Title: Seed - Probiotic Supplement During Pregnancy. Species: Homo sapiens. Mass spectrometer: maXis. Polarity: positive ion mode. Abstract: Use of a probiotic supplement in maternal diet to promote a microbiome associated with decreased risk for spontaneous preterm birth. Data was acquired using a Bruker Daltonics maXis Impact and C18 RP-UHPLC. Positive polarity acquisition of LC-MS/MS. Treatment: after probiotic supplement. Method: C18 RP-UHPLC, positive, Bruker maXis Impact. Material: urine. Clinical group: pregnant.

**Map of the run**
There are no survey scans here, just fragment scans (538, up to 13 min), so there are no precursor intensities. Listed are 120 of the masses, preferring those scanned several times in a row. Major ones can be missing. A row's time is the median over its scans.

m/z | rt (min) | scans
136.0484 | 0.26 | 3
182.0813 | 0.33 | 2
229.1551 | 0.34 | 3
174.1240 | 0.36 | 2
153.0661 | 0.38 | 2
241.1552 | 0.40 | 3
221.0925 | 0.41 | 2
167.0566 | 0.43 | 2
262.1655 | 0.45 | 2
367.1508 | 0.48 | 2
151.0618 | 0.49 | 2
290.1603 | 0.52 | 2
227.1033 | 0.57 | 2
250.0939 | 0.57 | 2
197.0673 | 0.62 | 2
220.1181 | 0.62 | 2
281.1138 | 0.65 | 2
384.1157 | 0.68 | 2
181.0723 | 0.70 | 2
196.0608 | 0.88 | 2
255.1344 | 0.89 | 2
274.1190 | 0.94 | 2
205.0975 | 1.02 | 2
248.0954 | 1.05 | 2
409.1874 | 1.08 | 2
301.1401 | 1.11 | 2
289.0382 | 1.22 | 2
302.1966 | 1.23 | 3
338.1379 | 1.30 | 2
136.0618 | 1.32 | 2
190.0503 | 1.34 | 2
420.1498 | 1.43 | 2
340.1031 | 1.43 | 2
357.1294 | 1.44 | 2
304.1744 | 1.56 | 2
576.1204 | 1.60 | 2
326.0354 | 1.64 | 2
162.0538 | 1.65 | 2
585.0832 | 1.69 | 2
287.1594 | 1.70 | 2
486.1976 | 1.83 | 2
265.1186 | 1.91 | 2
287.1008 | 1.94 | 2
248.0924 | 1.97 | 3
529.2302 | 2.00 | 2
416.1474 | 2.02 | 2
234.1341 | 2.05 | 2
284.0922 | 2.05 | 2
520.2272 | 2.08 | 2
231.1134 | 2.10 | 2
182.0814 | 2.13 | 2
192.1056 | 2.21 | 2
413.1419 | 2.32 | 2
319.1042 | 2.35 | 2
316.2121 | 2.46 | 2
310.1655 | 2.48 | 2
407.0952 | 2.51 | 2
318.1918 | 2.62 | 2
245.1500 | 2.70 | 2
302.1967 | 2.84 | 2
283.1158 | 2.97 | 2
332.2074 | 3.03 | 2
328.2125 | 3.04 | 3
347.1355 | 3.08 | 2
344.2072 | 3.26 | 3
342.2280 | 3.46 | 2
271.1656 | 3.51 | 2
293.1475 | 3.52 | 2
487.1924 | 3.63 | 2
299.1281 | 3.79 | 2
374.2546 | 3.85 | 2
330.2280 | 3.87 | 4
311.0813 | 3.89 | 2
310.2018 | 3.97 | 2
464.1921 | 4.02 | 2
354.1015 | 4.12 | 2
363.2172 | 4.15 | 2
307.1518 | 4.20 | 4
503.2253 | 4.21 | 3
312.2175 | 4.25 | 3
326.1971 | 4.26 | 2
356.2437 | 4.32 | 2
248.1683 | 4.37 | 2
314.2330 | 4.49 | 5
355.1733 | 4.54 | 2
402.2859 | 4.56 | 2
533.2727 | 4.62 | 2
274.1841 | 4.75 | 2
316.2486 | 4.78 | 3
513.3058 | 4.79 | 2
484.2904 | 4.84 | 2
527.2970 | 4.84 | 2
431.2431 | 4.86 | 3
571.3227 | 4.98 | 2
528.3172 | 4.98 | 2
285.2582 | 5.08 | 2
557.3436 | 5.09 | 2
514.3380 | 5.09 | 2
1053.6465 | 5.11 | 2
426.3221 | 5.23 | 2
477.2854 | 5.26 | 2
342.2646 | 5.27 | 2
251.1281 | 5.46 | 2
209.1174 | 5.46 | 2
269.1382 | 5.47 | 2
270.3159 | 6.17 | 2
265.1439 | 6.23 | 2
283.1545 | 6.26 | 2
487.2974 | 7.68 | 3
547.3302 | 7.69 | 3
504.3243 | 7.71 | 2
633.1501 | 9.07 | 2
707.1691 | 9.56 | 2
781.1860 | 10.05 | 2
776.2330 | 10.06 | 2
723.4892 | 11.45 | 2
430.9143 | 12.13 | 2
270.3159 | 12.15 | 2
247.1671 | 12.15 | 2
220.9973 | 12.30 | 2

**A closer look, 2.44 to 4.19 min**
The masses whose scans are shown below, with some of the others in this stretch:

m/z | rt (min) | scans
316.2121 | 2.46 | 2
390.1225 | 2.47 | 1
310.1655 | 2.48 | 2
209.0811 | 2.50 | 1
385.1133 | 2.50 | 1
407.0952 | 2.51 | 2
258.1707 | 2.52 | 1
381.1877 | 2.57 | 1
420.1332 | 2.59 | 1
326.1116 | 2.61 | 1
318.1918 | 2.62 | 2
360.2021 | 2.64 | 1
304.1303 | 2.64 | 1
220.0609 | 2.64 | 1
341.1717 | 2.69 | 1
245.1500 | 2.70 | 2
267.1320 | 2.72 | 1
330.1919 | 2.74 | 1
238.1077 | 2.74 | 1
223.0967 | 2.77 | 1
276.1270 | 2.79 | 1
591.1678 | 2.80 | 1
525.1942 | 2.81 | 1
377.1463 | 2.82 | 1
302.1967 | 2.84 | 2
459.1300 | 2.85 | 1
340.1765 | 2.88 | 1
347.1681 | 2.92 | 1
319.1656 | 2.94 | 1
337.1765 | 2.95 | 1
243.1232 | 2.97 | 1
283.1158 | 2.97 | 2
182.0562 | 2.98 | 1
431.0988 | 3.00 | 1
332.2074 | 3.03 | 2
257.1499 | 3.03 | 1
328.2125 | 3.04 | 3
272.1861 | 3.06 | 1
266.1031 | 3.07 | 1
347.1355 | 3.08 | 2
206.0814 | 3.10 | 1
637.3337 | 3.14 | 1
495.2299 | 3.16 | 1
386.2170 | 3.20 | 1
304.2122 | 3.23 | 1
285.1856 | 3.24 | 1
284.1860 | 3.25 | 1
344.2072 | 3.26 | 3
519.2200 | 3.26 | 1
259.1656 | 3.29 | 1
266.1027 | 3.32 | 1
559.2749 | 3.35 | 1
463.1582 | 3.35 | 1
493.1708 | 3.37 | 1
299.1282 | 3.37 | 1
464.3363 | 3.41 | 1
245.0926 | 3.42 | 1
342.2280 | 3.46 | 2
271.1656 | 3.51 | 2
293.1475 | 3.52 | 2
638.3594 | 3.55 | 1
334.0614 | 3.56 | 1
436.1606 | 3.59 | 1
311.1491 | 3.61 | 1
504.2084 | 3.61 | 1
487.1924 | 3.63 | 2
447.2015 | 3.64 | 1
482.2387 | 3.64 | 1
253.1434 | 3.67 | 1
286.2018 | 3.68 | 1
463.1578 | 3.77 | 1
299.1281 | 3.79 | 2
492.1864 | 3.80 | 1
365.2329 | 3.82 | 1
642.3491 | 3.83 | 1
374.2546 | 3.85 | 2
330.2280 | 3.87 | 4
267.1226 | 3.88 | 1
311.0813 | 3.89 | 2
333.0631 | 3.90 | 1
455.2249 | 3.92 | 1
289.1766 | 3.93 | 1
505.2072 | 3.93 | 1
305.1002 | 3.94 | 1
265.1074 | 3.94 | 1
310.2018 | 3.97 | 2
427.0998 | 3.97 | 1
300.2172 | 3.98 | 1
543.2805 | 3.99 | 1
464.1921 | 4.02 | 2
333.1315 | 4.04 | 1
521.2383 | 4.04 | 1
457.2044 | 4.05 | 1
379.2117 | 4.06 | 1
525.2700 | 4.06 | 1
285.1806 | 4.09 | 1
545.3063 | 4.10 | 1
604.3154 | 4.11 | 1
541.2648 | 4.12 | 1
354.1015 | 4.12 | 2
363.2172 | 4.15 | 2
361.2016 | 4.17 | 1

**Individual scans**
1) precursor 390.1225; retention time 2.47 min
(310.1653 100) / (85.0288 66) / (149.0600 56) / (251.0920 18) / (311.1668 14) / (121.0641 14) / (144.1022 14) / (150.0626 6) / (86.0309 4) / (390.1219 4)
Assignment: Ion C16H24NO8S+, likely [M+H]+ of C16H23NO8S; structure open.
Chance of each structure for C16H23NO8S [M+H]+:
- C[N+](C)(C)CC(CC(=O)[O-])OC(=O)CCc1cccc(OS(=O)(=O)O)c1 (in silico) 0.16
- none of these 0.84
Fragment ions:
- 85.0288 C4H5O2+
- 121.0641 C8H9O+
- 144.1022 C7H14NO2+
- 149.0600 C9H9O2+
- 251.0920 C13H15O5+ (C3H9NO3S lost)
- 310.1653 C16H24NO5+ (SO3 lost)
- 390.1219 C16H24NO8S+ precursor

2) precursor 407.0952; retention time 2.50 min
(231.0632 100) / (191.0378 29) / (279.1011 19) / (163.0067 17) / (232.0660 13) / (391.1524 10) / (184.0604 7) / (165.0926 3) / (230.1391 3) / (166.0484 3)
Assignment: The ion is C17H20NaO10+. Another ion of the same compound would help confirm this.
Fragment ions:
- 231.0632 C11H12NaO4+ (C6H8O6 lost)

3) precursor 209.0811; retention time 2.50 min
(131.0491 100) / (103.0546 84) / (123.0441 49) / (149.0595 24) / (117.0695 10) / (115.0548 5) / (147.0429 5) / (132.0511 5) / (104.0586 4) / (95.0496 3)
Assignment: The ion is C11H13O4+.
Fragment ions:
- 103.0546 C8H7+ (C3H6O4 lost)
- 115.0548 C9H7+ (C2H6O4 lost)
- 117.0695 C9H9+ (C2H4O4 lost)
- 123.0441 C7H7O2+ (C4H6O2 lost)
- 131.0491 C9H7O+ (C2H6O3 lost)
- 149.0595 C9H9O2+ (C2H4O2 lost)

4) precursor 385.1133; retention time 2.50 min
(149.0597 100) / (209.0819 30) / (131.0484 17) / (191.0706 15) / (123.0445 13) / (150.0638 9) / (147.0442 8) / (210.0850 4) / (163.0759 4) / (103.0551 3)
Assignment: The ion is C17H21O10+.
Fragment ions:
- 123.0445 C7H7O2+
- 131.0484 C9H7O+
- 147.0442 C9H7O2+
- 149.0597 C9H9O2+
- 163.0759 C10H11O2+
- 191.0706 C11H11O3+ (C6H10O7 lost)
- 209.0819 C11H13O4+ (C6H8O6 lost)

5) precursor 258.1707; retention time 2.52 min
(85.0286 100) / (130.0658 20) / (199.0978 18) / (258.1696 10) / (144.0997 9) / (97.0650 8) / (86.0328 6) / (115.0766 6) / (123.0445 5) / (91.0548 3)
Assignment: Tentatively the lipid CAR 6:1 (C13H23NO4, [M+H]+).
Fragment ions:
- 85.0286 C4H5O2+ (C9H19NO2 lost)
- 97.0650 C6H9O+ (C7H15NO3 lost)
- 123.0445 C7H7O2+
- 130.0658 C9H8N+
- 258.1696 C13H24NO4+ precursor

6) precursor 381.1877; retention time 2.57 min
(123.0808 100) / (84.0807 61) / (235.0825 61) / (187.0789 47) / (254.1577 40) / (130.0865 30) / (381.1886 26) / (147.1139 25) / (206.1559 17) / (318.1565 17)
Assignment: Fragments with one fitting formula: 130.0865 C6H12NO2+, 123.0808 C8H11O+, 84.0807 C5H10N+. Possible markers: 84.0807 (lysine or pipecolate immonium). Formula: undetermined. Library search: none.

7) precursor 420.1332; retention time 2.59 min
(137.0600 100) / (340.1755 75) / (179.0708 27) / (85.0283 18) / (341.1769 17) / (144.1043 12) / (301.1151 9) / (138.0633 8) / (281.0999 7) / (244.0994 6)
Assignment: Precursor loses SO3 to 340.1755. Fragments with one fitting formula: 137.0600 C8H9O2+, 85.0283 C4H5O2+. Formula: undetermined. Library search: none.

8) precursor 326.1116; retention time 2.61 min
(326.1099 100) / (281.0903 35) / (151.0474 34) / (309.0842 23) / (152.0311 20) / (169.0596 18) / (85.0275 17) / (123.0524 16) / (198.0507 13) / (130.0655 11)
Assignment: [M+Na]+ of C15H17N3O4, probably indol-3-ylacetylglutamine, NC(=O)CCC(NC(=O)Cc1c[nH]c2ccccc12)C(=O)O.
Chance of each structure for C15H17N3O4 [M+Na]+:
- indol-3-ylacetylglutamine, NC(=O)CCC(NC(=O)Cc1c[nH]c2ccccc12)C(=O)O 0.73
- NC(=O)CCC(NC(=O)Cc1cc2ccccc2[nH]1)C(=O)O 0.04
- none of these 0.23
Fragment ions:
- 123.0524 C4H8N2NaO+
- 130.0655 C9H8N+ indolylmethyl (quinolinium)
- 151.0474 C5H8N2NaO2+ (C10H9NO2 lost)
- 152.0311 C5H7NNaO3+ (C10H10N2O lost)
- 198.0507 C7H8N3O4+ (C8H9Na lost)
- 281.0903 C14H14N2NaO3+ (CH3NO lost)
- 309.0842 C15H14N2NaO4+ (NH3 lost)
- 326.1099 C15H17N3NaO4+ precursor

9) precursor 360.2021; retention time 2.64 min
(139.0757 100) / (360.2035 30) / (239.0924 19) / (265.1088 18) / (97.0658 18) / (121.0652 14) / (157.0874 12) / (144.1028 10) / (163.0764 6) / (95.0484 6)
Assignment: Ion C17H30NO7+, likely [M+H]+ of C17H29NO7; structure open. Likely class: Fatty Acyls. This scan alone may not settle the call.
Fragment ions:
- 95.0484 C6H7O+
- 97.0658 C6H9O+
- 121.0652 C8H9O+
- 139.0757 C8H11O2+
- 144.1028 C7H14NO2+
- 163.0764 C10H11O2+
- 360.2035 C17H30NO7+ precursor

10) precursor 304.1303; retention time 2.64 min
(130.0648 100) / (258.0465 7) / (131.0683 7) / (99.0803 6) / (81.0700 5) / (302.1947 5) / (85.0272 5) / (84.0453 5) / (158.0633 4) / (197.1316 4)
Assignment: Elutes with scan 8, and together they fit one molecule, C15H17N3O4, as [M+Na]+ there and [M+H]+ here. [M+H]+ of C15H17N3O4; best candidate, uncertain: indol-3-ylacetylglutamine, NC(=O)CCC(NC(=O)Cc1c[nH]c2ccccc12)C(=O)O. Likely class: Carboxylic acids and derivatives. Another ion of the same compound would help confirm this.
Fragment ions:
- 81.0700 C6H9+
- 84.0453 C4H6NO+
- 99.0803 C6H11O+
- 130.0648 C9H8N+ (C6H10N2O4 lost)

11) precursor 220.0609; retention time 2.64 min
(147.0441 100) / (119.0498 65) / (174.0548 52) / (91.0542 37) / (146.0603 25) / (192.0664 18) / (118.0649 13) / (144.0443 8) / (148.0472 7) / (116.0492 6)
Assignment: Level 3: related to the [M+H]+ ion of 1-oxo-1,2-dihydroisoquinoline-3-carboxylic acid, O=C(O)c1cc2ccccc2c(=O)[nH]1, with +CH2O (+30.0106 Da). Formula C11H9NO4, [M+H]+. Treat the relationship as a lead only.
Fragment ions:
- 91.0542 C7H7+ (C4H3NO4 lost)
- 116.0492 C8H6N+ (C3H4O4 lost)
- 118.0649 C8H8N+ (C3H2O4 lost)
- 119.0498 C8H7O+ (C3H3NO3 lost)
- 144.0443 C9H6NO+ (C2H4O3 lost)
- 146.0603 C9H8NO+ (C2H2O3 lost)
- 147.0441 C9H7O2+ (C2H3NO2 lost)
- 174.0548 C10H8NO2+ (CH2O2 lost)
- 192.0664 C10H10NO3+ (CO lost)

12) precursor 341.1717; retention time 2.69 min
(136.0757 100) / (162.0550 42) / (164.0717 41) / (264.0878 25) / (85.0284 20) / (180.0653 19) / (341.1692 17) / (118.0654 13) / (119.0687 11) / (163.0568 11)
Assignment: Fragments with one fitting formula: 136.0757 C8H10NO+, 118.0654 C8H8N+, 85.0284 C4H5O2+. Possible markers: 136.0757 (tyrosine immonium). Formula: undetermined. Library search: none.

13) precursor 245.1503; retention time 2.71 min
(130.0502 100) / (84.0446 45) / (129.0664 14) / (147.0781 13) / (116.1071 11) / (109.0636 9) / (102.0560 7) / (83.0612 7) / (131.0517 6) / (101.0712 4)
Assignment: [M+H]+ of C11H20N2O4; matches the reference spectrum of CCCCCC(=O)NC(CCC(N)=O)C(=O)O.
Fragment ions:
- 83.0612 C4H7N2+ (C7H14O4 lost)
- 84.0446 C4H6NO+ (C7H15NO3 lost)
- 101.0712 C4H9N2O+ (C7H12O3 lost)
- 102.0560 C4H8NO2+ (C7H13NO2 lost)
- 116.1071 C6H14NO+ (*NC(=O)CCCCC)
- 129.0664 C5H9N2O2+ (C6H12O2 lost)
- 130.0502 C5H8NO3+ (*C(CCC(N)=O)C(=O)O)

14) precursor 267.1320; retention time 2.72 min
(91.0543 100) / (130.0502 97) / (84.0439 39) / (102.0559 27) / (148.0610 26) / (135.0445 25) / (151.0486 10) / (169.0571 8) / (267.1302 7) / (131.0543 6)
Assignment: Elutes with scan 13, and together they fit one molecule, C11H20N2O4, as [M+H]+ there and [M+Na]+ here. Without that clue: [M+Na]+ of C11H20N2O4, probably hexanoylglutamine, CCCCCC(=O)NC(CCC(N)=O)C(=O)O. Likely class: Carboxylic acids and derivatives. Another ion of the same compound would help confirm this.
Fragment ions:
- 84.0439 C4H6NO+ (C7H14NNaO3 lost)
- 91.0543 C7H7+
- 102.0559 C4H8NO2+ (C7H12NNaO2 lost)
- 130.0502 C5H8NO3+ (*C(CCC(N)=O)C(=O)O)
- 135.0445 C8H7O2+
- 148.0610 C5H10NO4+ (C6H10NNa lost)
- 151.0486 C5H8N2NaO2+ (C6H12O2 lost)
- 267.1302 C11H20N2NaO4+ precursor

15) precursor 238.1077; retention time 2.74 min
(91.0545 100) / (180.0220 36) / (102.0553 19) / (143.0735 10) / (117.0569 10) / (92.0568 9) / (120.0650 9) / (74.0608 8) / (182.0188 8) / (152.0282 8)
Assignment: Ion C12H16NO4+, likely [M+H]+ of C12H15NO4; structure open. Likely class: Carboxylic acids and derivatives.
Fragment ions:
- 74.0608 C3H8NO+ (C9H8O3 lost)
- 91.0545 C7H7+ (C5H9NO4 lost)
- 102.0553 C4H8NO2+ (C8H8O2 lost)
- 120.0650 C4H10NO3+ (C8H6O lost)
- 143.0735 C10H9N+•

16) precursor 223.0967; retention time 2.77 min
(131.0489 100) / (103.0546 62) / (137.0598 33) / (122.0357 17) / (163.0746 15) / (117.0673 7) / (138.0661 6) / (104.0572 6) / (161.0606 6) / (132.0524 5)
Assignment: Ion C12H15O4+, likely [M+H]+ of C12H14O4; structure open.
Fragment ions:
- 103.0546 C8H7+ (C4H8O4 lost)
- 122.0357 C7H6O2+•
- 131.0489 C9H7O+ (C3H8O3 lost)
- 137.0598 C8H9O2+ (C4H6O2 lost)
- 161.0606 C10H9O2+ (C2H6O2 lost)
- 163.0746 C10H11O2+ (C2H4O2 lost)

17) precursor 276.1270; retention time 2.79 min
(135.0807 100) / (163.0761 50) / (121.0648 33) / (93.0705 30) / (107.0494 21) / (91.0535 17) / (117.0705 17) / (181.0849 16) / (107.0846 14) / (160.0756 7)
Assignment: Best ion formula, uncertain: C12H22NO4S+.
Fragment ions:
- 91.0535 C7H7+
- 93.0705 C7H9+ (C5H13NO4S lost)
- 107.0494 C7H7O+
- 117.0705 C9H9+
- 121.0648 C8H9O+
- 135.0807 C9H11O+
- 160.0756 C10H10NO+
- 163.0761 C10H11O2+

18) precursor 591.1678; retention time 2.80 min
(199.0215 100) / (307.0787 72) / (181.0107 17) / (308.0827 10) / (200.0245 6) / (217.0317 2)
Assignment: Best ion formula, uncertain: C26H32NaO14+. Likely class: Organooxygen compounds.
Fragment ions:
- 181.0107 C6H6NaO5+
- 199.0215 C6H8NaO6+
- 307.0787 C13H16NaO7+

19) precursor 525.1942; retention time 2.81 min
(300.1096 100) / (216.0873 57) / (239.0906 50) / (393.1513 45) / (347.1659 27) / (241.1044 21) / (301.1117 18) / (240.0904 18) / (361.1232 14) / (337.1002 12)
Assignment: [M+H]+ of C21H28N6O10; best candidate, uncertain: COC(=O)NC(C(=O)OC)C(O)Cc1c(C)nc2n(C)c3c(ncn3C3OC(CO)C(O)C3O)c(=O)n12.
Chance of each structure for C21H28N6O10 [M+H]+:
- COC(=O)NC(C(=O)OC)C(O)Cc1c(C)nc2n(C)c3c(ncn3C3OC(CO)C(O)C3O)c(=O)n12 0.53
- none of these 0.47
Fragment ions:
- 239.0906 C10H13N3O4+•
- 240.0904 C14H12N2O2+•
- 241.1044 C8H13N6O3+
- 300.1096 C14H14N5O3+
- 337.1002 C10H17N4O9+ (C11H12N2O lost)
- 361.1232 C12H19N5O8+•

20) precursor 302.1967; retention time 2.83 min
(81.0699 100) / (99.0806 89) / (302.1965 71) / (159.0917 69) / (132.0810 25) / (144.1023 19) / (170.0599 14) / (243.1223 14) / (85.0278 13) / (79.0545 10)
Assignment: Ion C15H28NO5+, likely [M+H]+ of C15H27NO5; structure open. This scan alone may not settle the call.
Chance of each structure for C15H27NO5 [M+H]+:
- CC1CCCC(CC(=O)OC(CC(=O)[O-])C[N+](C)(C)C)O1 (in silico) 0.11
- CCC1CCC(CC(=O)OC(CC(=O)[O-])C[N+](C)(C)C)O1 (in silico) 0.03
- none of these 0.86
Fragment ions:
- 79.0545 C6H7+
- 81.0699 C6H9+
- 85.0278 C4H5O2+
- 99.0806 C6H11O+
- 132.0810 C9H10N+
- 144.1023 C7H14NO2+ (C8H14O3 lost)
- 243.1223 C12H19O5+ (C3H9N lost)
- 302.1965 C15H28NO5+ precursor

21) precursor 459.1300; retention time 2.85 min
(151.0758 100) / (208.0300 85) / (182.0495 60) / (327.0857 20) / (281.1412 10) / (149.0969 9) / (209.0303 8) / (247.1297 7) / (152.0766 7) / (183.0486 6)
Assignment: [M+H]+ of C16H22N6O8S; best candidate, uncertain: CSc1nc(NC(=O)NC(C(=O)O)C(C)O)c2ncn(C3OC(CO)C(O)C3O)c2n1. Likely class: Purine nucleosides.
Chance of each structure for C16H22N6O8S [M+H]+:
- CSc1nc(NC(=O)NC(C(=O)O)C(C)O)c2ncn(C3OC(CO)C(O)C3O)c2n1 0.53
- none of these 0.47
Fragment ions:
- 149.0969 C10H13O+
- 182.0495 C6H8N5S+
- 327.0857 C10H19N2O8S+ (C6H4N4 lost)

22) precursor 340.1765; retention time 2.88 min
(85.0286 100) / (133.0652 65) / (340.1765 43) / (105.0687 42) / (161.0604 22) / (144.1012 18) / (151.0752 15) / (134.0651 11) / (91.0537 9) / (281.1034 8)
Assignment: Tentatively the lipid CAR 10:4;O2 (C17H25NO6, [M+H]+).
Fragment ions:
- 85.0286 C4H5O2+
- 91.0537 C7H7+
- 133.0652 C9H9O+
- 144.1012 C7H14NO2+ (C10H12O4 lost)
- 151.0752 C9H11O2+ (C8H15NO4 lost)
- 161.0604 C10H9O2+ (C7H17NO4 lost)
- 340.1765 C17H26NO6+ precursor

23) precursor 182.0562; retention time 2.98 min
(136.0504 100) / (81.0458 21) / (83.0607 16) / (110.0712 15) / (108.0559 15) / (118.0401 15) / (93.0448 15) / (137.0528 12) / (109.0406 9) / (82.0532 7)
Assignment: The ion is C7H8N3O3+. Likely class: Carboxylic acids and derivatives.
Fragment ions:
- 81.0458 C4H5N2+ (C3H3NO3 lost)
- 83.0607 C4H7N2+ (C3HNO3 lost)
- 93.0448 C5H5N2+ (C2H3NO3 lost)
- 108.0559 C5H6N3+ (C2H2O3 lost)
- 109.0406 C5H5N2O+ (C2H3NO2 lost)
- 110.0712 C5H8N3+ (C2O3 lost)
- 118.0401 C6H4N3+ (CH2O2 + H2O lost)
- 136.0504 C6H6N3O+ (CH2O2 lost)

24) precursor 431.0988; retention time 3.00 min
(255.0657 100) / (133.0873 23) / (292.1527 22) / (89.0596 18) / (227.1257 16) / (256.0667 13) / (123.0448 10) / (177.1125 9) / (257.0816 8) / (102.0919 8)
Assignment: Precursor loses C6H8O6 to 255.0657. Fragments with one fitting formula: 102.0919 C5H12NO+, 89.0596 C4H9O2+. Possible markers: 89.0596 (polyethylene glycol unit). Formula: undetermined. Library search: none.

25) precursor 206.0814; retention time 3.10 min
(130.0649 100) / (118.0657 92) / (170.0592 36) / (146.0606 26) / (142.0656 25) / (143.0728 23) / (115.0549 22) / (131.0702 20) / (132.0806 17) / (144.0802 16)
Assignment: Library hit: Indolelactic acid; C11H11NO3; [M+H]+; O=C(O)C(O)Cc1c[nH]c2ccccc12. Isomers are not excluded.
Fragment ions:
- 115.0549 C9H7+ (C2H5NO3 lost)
- 118.0657 C8H8N+ (*c1c[nH]c2ccccc12)
- 130.0649 C9H8N+ indolylmethyl (quinolinium)
- 132.0806 C9H10N+ (*Cc1c[nH]c2ccccc12)
- 142.0656 C10H8N+ (CH2O2 + H2O lost)
- 143.0728 C10H9N+•
- 144.0802 C10H10N+ (CH2O3 lost)
- 146.0606 C9H8NO+ (C2H4O2 lost)

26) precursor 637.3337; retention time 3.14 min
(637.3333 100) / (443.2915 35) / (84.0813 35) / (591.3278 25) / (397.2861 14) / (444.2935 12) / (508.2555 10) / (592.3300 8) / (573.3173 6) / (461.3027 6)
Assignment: Precursor loses CH2O2 to 591.3278, CH2O2 + H2O to 573.3173. Fragments with one fitting formula: 84.0813 C5H10N+. Possible markers: 84.0813 (lysine or pipecolate immonium). Formula: undetermined. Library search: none.

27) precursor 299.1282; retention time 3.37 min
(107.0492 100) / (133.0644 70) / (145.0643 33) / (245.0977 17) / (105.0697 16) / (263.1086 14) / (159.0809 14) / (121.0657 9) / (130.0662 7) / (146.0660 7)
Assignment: [M+H]+ of C18H18O4, probably Enterolactone, O=C1OCC(Cc2cccc(O)c2)C1Cc1cccc(O)c1. Likely class: Furanoid lignans.
Chance of each structure for C18H18O4 [M+H]+:
- Enterolactone, O=C1OCC(Cc2cccc(O)c2)C1Cc1cccc(O)c1 0.87
- none of these 0.13
Fragment ions:
- 105.0697 C8H9+ (C10H10O4 lost)
- 107.0492 C7H7O+ (*Cc1cccc(O)c1)
- 121.0657 C8H9O+ (C10H10O3 lost)
- 133.0644 C9H9O+ (C9H10O3 lost)
- 145.0643 C10H9O+ (C8H10O3 lost)
- 159.0809 C11H11O+ (C7H8O3 lost)

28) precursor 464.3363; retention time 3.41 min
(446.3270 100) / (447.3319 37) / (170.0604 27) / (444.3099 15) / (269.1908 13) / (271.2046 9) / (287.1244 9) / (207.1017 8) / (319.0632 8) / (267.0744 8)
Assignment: Formula: undetermined. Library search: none.

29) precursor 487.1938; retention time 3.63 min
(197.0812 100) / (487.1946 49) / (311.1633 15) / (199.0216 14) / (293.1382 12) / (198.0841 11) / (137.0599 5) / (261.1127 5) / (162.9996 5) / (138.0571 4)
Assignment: [M+Na]+ of C24H32O9; a weak lead is 16-Glucuronide-estriol, CC12CCC3c4ccc(O)cc4CCC3C1CC(OC1OC(C(=O)O)C(O)C(O)C1O)C2O or something close to it.
Fragment ions:
- 137.0599 C8H9O2+
- 162.9996 C6H4NaO4+
- 197.0812 C10H13O4+
- 199.0216 C6H8NaO6+
- 261.1127 C15H17O4+
- 293.1382 C16H21O5+ (C8H11NaO4 lost)
- 487.1946 C24H32NaO9+ precursor

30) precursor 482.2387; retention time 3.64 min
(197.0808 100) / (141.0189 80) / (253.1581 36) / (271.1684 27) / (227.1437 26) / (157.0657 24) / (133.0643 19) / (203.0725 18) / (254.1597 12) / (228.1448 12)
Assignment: Elutes with scan 29, and together they fit one molecule, C24H32O9, as [M+Na]+ there and [M+NH4]+ here. Going by this scan only: Fragments with one fitting formula: 141.0189 C6H5O4+. Formula: undetermined. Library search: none.

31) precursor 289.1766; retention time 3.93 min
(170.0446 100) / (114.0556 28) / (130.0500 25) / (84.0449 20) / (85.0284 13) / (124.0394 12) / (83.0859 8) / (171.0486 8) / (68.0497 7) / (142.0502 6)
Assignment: Fragments with one fitting formula: 142.0502 C6H8NO3+, 130.0500 C5H8NO3+, 85.0284 C4H5O2+, 84.0449 C4H6NO+, 83.0859 C6H11+, 68.0497 C4H6N+. Possible markers: 84.0449 (glutamate or glutamine fragment). Formula: undetermined. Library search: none.

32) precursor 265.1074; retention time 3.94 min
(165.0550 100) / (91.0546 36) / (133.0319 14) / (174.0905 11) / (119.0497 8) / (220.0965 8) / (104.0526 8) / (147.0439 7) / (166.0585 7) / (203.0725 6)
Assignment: The ion is C14H17O5+. This scan alone may not settle the call.
Fragment ions:
- 91.0546 C7H7+ (C7H10O5 lost)
- 119.0497 C8H7O+ (C6H10O4 lost)
- 147.0439 C9H7O2+ (C5H10O3 lost)
- 165.0550 C9H9O3+ (C5H8O2 lost)

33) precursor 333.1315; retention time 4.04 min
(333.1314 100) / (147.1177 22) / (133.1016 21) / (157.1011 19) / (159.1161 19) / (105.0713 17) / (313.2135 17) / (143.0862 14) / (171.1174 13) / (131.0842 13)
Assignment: Best ion formula, uncertain: C16H22NaO6+.
Fragment ions:
- 133.1016 C10H13+
- 143.0862 C11H11+ (C5H11NaO6 lost)
- 147.1177 C11H15+ (C5H7NaO6 lost)
- 157.1011 C12H13+ (C4H9NaO6 lost)
- 159.1161 C12H15+ (C4H7NaO6 lost)
- 171.1174 C13H15+ (C3H7NaO6 lost)
- 333.1314 C16H22NaO6+ precursor

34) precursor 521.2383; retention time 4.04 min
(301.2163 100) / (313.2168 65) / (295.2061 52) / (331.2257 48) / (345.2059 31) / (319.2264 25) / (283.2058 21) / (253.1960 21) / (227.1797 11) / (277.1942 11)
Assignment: Best ion formula, uncertain: C25H38NaO10+. Another ion of the same compound would help confirm this.
Fragment ions:
- 227.1797 C17H23+
- 253.1960 C19H25+
- 283.2058 C20H27O+
- 295.2061 C21H27O+
- 301.2163 C20H29O2+
- 313.2168 C21H29O2+
- 319.2264 C20H31O3+
- 331.2257 C19H32NaO3+ (C6H6O7 lost)
- 345.2059 C21H29O4+ (C4H9NaO6 lost)

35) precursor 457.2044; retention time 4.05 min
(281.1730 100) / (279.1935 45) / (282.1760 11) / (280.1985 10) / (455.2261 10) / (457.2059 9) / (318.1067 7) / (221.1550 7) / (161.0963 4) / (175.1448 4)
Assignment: Ion C20H34NaO10+, likely [M+Na]+ of C20H34O10; structure open. Another ion of the same compound would help confirm this.
Fragment ions:
- 161.0963 C11H13O+
- 279.1935 C15H28NaO3+ (C5H6O7 lost)
- 281.1730 C14H26NaO4+ (C6H8O6 lost)
- 457.2059 C20H34NaO10+ precursor

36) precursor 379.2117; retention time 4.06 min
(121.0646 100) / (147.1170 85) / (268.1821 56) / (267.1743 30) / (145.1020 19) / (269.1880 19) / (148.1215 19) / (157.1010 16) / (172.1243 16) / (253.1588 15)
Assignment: Ion C21H31O6+, likely [M+H]+ of C21H30O6; structure open. Likely class: Steroids and steroid derivatives.
Chance of each structure for C21H30O6 [M+H]+:
- CC12CCC(=O)C=C1CCC1C2C(O)CC2(C)C1CCC2(O)C(=O)C(O)O 0.23
- CC12CCC(=O)C=C1CCC1C2C(O)CC23COC(O)(CO)C2(O)CCC13 0.08
- 18-hydroxycortisol, CC12CCC(=O)C=C1CCC1C2C(O)CC2(CO)C1CCC2(O)C(=O)CO 0.05
- CC12CCC(=O)C=C1CCC1C2C(O)(O)CC2(C)C1CCC2(O)C(=O)CO 0.04
- CC12CCC(=O)C=C1CCC1C2C(O)CC2(C)C(O)(C(=O)CO)CCC12O 0.03
- none of these 0.57
Fragment ions:
- 121.0646 C8H9O+
- 145.1020 C11H13+
- 147.1170 C11H15+
- 157.1010 C12H13+
- 172.1243 C13H16+•
- 253.1588 C18H21O+
- 267.1743 C19H23O+
- 268.1821 C19H24O+•

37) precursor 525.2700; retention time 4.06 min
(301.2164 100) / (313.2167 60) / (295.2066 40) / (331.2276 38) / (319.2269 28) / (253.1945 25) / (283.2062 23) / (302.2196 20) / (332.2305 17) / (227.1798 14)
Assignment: Ion C27H41O10+, likely [M+H]+ of C27H40O10; structure open. Likely class: Steroids and steroid derivatives.
Chance of each structure for C27H40O10 [M+H]+:
- CC12CC(=O)C3C(CCC4CC(O)CCC43C)C1CCC2C(=O)COC1OC(C(=O)O)C(O)C(O)C1O 0.08
- CC12CC(=O)C3C(CCC4CC(OC5OC(C(=O)O)C(O)C(O)C5O)CCC43C)C1CCC2C(=O)CO 0.07
- CC12CCC(=O)CC1CCC1C2CCC2(C)C1CCC2(O)C(=O)COC1OC(C(=O)O)C(O)C(O)C1O (in silico) 0.03
- none of these 0.82
Fragment ions:
- 227.1798 C17H23+
- 253.1945 C19H25+
- 283.2062 C20H27O+
- 295.2066 C21H27O+
- 301.2164 C20H29O2+
- 313.2167 C21H29O2+
- 319.2269 C20H31O3+
- 331.2276 C21H31O3+ (C6H10O7 lost)

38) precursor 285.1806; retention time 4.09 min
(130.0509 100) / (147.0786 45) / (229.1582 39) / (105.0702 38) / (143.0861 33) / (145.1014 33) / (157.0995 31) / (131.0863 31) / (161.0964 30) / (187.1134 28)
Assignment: The ion is C14H25N2O4+. This scan alone may not settle the call.

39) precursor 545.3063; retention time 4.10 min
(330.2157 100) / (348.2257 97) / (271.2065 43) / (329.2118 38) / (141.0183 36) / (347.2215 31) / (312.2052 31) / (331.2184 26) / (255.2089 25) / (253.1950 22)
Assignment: Fragments with one fitting formula: 141.0183 C6H5O4+. Formula: undetermined. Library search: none.

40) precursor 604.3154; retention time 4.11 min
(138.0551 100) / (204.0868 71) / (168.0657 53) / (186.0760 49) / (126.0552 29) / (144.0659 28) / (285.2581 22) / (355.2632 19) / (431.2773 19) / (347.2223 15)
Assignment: Fragments with one fitting formula: 168.0657 C8H10NO3+, 144.0659 C6H10NO3+, 138.0551 C7H8NO2+, 126.0552 C6H8NO2+. Formula: undetermined. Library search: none.

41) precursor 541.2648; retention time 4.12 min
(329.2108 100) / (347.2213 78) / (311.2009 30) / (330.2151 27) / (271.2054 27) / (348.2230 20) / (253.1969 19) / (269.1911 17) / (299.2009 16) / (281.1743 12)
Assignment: [M+H]+ of C27H40O11; a weak lead is CC12CCC(OC3OC(C(=O)O)C(O)C(O)C3O)CC1CCC1C2C(=O)CC2(C)C1CCC2(O)C(=O)CO or something close to it. Likely class: Steroids and steroid derivatives.
Chance of each structure for C27H40O11 [M+H]+:
- CC12CCC(OC3OC(C(=O)O)C(O)C(O)C3O)CC1CCC1C2C(=O)CC2(C)C1CCC2(O)C(=O)CO 0.33
- CC12CCC(O)CC1CCC1C2C(=O)CC2(C)C1CCC2(O)C(=O)COC1OC(C(=O)O)C(O)C(O)C1O 0.23
- none of these 0.44
Fragment ions:
- 269.1911 C19H25O+
- 271.2054 C19H27O+
- 281.1743 C16H25O4+
- 299.2009 C20H27O2+
- 311.2009 C21H27O2+
- 329.2108 C21H29O3+
- 347.2213 C21H31O4+ (C6H10O7 lost)

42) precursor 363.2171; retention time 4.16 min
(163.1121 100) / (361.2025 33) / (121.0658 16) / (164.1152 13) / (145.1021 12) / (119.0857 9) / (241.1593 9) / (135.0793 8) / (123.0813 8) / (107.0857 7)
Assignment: Ion C21H31O5+, likely [M+H]+ of C21H30O5; structure open.
Chance of each structure for C21H30O5 [M+H]+:
- Hydrocortisone, CC12CCC(=O)C=C1CCC1C2C(O)CC2(C)C1CCC2(O)C(=O)CO 0.25
- ludongnin G, COC1OCC2(C)CCCC3(COC(=O)C45CC(CCC43)C(C)C5=O)C12 0.12
- CC12CCC(=O)C=C1CCC(C1CCC(O)(C(=O)CO)C1(C)C)C2C=O 0.04
- CC12CCC(=O)C=C1CCC1C2C(=O)CC2(C)C(C(O)CO)CCC12O 0.03
- none of these 0.56
Fragment ions:
- 107.0857 C8H11+
- 119.0857 C9H11+
- 121.0658 C8H9O+
- 123.0813 C8H11O+
- 145.1021 C11H13+
- 163.1121 C11H15O+
- 241.1593 C17H21O+ (C4H10O4 lost)

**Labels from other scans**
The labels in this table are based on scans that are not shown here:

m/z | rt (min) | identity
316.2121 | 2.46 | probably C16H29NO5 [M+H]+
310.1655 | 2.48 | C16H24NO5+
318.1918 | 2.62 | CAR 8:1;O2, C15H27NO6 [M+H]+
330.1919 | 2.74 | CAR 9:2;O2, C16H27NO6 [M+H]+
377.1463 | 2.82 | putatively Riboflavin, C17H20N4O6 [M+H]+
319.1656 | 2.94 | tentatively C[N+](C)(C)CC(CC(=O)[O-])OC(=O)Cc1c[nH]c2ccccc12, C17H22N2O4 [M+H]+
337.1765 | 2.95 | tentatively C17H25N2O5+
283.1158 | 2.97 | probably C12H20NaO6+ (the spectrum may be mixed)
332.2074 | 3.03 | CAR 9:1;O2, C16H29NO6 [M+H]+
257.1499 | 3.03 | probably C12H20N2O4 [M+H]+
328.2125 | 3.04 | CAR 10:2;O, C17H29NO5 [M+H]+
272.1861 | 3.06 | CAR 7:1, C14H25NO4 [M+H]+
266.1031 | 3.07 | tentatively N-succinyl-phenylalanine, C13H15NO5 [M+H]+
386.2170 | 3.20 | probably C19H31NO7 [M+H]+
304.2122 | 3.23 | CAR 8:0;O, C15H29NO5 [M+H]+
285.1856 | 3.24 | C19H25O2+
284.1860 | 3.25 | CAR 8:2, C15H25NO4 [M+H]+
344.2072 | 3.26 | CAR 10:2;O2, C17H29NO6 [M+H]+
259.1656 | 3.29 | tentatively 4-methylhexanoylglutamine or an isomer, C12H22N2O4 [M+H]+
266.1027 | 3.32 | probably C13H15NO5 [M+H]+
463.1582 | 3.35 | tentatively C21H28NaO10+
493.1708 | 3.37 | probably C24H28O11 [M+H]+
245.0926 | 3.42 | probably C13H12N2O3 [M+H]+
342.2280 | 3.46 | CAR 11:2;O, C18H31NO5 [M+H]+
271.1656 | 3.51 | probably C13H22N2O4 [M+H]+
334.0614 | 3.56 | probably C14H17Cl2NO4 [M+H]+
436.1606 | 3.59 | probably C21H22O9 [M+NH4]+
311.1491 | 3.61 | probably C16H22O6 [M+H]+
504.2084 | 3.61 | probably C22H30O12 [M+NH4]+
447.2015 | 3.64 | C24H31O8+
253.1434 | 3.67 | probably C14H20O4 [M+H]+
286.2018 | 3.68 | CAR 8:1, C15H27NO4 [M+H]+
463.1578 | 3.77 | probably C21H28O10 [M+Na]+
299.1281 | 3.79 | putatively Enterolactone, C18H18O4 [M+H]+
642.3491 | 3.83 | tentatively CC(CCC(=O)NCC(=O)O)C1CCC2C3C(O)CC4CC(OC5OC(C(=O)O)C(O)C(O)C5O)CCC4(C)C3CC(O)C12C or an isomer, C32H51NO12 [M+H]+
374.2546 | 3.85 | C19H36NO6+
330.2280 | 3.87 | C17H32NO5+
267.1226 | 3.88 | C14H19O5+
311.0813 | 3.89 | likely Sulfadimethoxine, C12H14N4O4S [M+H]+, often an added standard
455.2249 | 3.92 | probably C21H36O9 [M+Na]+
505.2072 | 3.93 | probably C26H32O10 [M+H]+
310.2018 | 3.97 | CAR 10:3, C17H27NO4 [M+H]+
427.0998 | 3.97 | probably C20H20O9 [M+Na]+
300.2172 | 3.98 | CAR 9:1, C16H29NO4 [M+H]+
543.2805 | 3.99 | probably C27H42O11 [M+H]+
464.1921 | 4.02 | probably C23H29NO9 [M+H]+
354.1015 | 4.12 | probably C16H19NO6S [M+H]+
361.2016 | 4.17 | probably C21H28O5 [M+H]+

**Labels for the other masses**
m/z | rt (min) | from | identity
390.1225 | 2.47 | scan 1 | probably C16H23NO8S [M+H]+
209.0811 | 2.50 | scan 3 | C11H13O4+
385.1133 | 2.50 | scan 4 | C17H21O10+
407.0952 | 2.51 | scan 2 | probably C17H20NaO10+
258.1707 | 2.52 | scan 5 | tentatively CAR 6:1, C13H23NO4 [M+H]+
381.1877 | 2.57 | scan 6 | no label
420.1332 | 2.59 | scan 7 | no label
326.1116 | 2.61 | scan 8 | likely indol-3-ylacetylglutamine, C15H17N3O4 [M+Na]+
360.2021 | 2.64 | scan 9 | probably C17H29NO7 [M+H]+
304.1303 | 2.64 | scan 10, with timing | probably [M+H]+ of the molecule that gives 326.1116 (likely indol-3-ylacetylglutamine)
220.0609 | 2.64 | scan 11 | probably C11H9NO4 [M+H]+
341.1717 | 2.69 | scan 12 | no label
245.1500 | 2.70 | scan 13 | putatively CCCCCC(=O)NC(CCC(N)=O)C(=O)O, C11H20N2O4 [M+H]+
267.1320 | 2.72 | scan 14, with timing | likely hexanoylglutamine, C11H20N2O4 [M+Na]+, though it may just be [M+Na]+ of the molecule that gives 245.1500 (putatively CCCCCC(=O)NC(CCC(N)=O)C(=O)O)
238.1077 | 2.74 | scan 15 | probably C12H15NO4 [M+H]+
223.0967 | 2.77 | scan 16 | probably C12H14O4 [M+H]+
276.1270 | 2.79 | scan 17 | tentatively C12H22NO4S+
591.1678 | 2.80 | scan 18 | tentatively C26H32NaO14+
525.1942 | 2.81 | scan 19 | tentatively COC(=O)NC(C(=O)OC)C(O)Cc1c(C)nc2n(C)c3c(ncn3C3OC(CO)C(O)C3O)c(=O)n12, C21H28N6O10 [M+H]+
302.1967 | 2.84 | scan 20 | probably C15H27NO5 [M+H]+
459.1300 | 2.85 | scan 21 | tentatively CSc1nc(NC(=O)NC(C(=O)O)C(C)O)c2ncn(C3OC(CO)C(O)C3O)c2n1, C16H22N6O8S [M+H]+
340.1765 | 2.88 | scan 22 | tentatively CAR 10:4;O2, C17H25NO6 [M+H]+
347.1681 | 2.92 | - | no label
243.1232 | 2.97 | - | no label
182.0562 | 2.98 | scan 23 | C7H8N3O3+
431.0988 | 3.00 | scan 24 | no label
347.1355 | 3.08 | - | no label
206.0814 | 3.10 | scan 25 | putatively Indolelactic acid, C11H11NO3 [M+H]+
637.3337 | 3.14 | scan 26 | no label
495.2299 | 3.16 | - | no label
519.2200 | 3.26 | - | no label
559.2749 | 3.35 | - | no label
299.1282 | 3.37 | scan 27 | likely Enterolactone, C18H18O4 [M+H]+
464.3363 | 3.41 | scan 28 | no label
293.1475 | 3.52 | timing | probably [M+Na]+ of the molecule that gives 271.1656 (C13H22N2O4)
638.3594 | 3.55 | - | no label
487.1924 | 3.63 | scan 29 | tentatively 16-Glucuronide-estriol or an isomer, C24H32O9 [M+Na]+
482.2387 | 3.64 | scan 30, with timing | probably [M+NH4]+ of the molecule that gives 487.1924 (tentatively 16-Glucuronide-estriol or an isomer)
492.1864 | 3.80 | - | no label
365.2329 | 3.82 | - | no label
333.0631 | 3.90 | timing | probably [M+Na]+ of the molecule that gives 311.0813 (likely Sulfadimethoxine), often an added standard
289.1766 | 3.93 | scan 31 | no label
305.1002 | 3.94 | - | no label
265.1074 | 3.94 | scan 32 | probably C14H17O5+
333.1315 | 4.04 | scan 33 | tentatively C16H22NaO6+
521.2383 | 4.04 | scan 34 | tentatively C25H38NaO10+
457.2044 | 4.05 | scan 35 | probably C20H34O10 [M+Na]+
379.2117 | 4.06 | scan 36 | probably C21H30O6 [M+H]+
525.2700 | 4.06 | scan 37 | probably C27H40O10 [M+H]+
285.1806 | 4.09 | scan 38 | probably C14H25N2O4+
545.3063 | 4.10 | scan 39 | no label
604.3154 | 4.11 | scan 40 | no label
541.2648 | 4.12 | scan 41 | tentatively CC12CCC(OC3OC(C(=O)O)C(O)C(O)C3O)CC1CCC1C2C(=O)CC2(C)C1CCC2(O)C(=O)CO or an isomer, C27H40O11 [M+H]+
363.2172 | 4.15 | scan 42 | probably C21H30O5 [M+H]+

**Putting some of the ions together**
- At 2.61 min, 2 masses probably come from one molecule, likely indol-3-ylacetylglutamine (C15H17N3O4): 326.1116 [M+Na]+ and 304.1303 [M+H]+.
- At 3.51 min, 2 masses probably come from one molecule, C13H22N2O4: 271.1656 [M+H]+ and 293.1475 [M+Na]+.
- At 3.63 min, 2 masses probably come from one molecule, tentatively 16-Glucuronide-estriol or an isomer (C24H32O9): 487.1924 [M+Na]+ and 482.2387 [M+NH4]+.
- At 3.89 min, 2 masses probably come from one molecule, likely Sulfadimethoxine (C12H14N4O4S), often an added standard: 311.0813 [M+H]+ and 333.0631 [M+Na]+.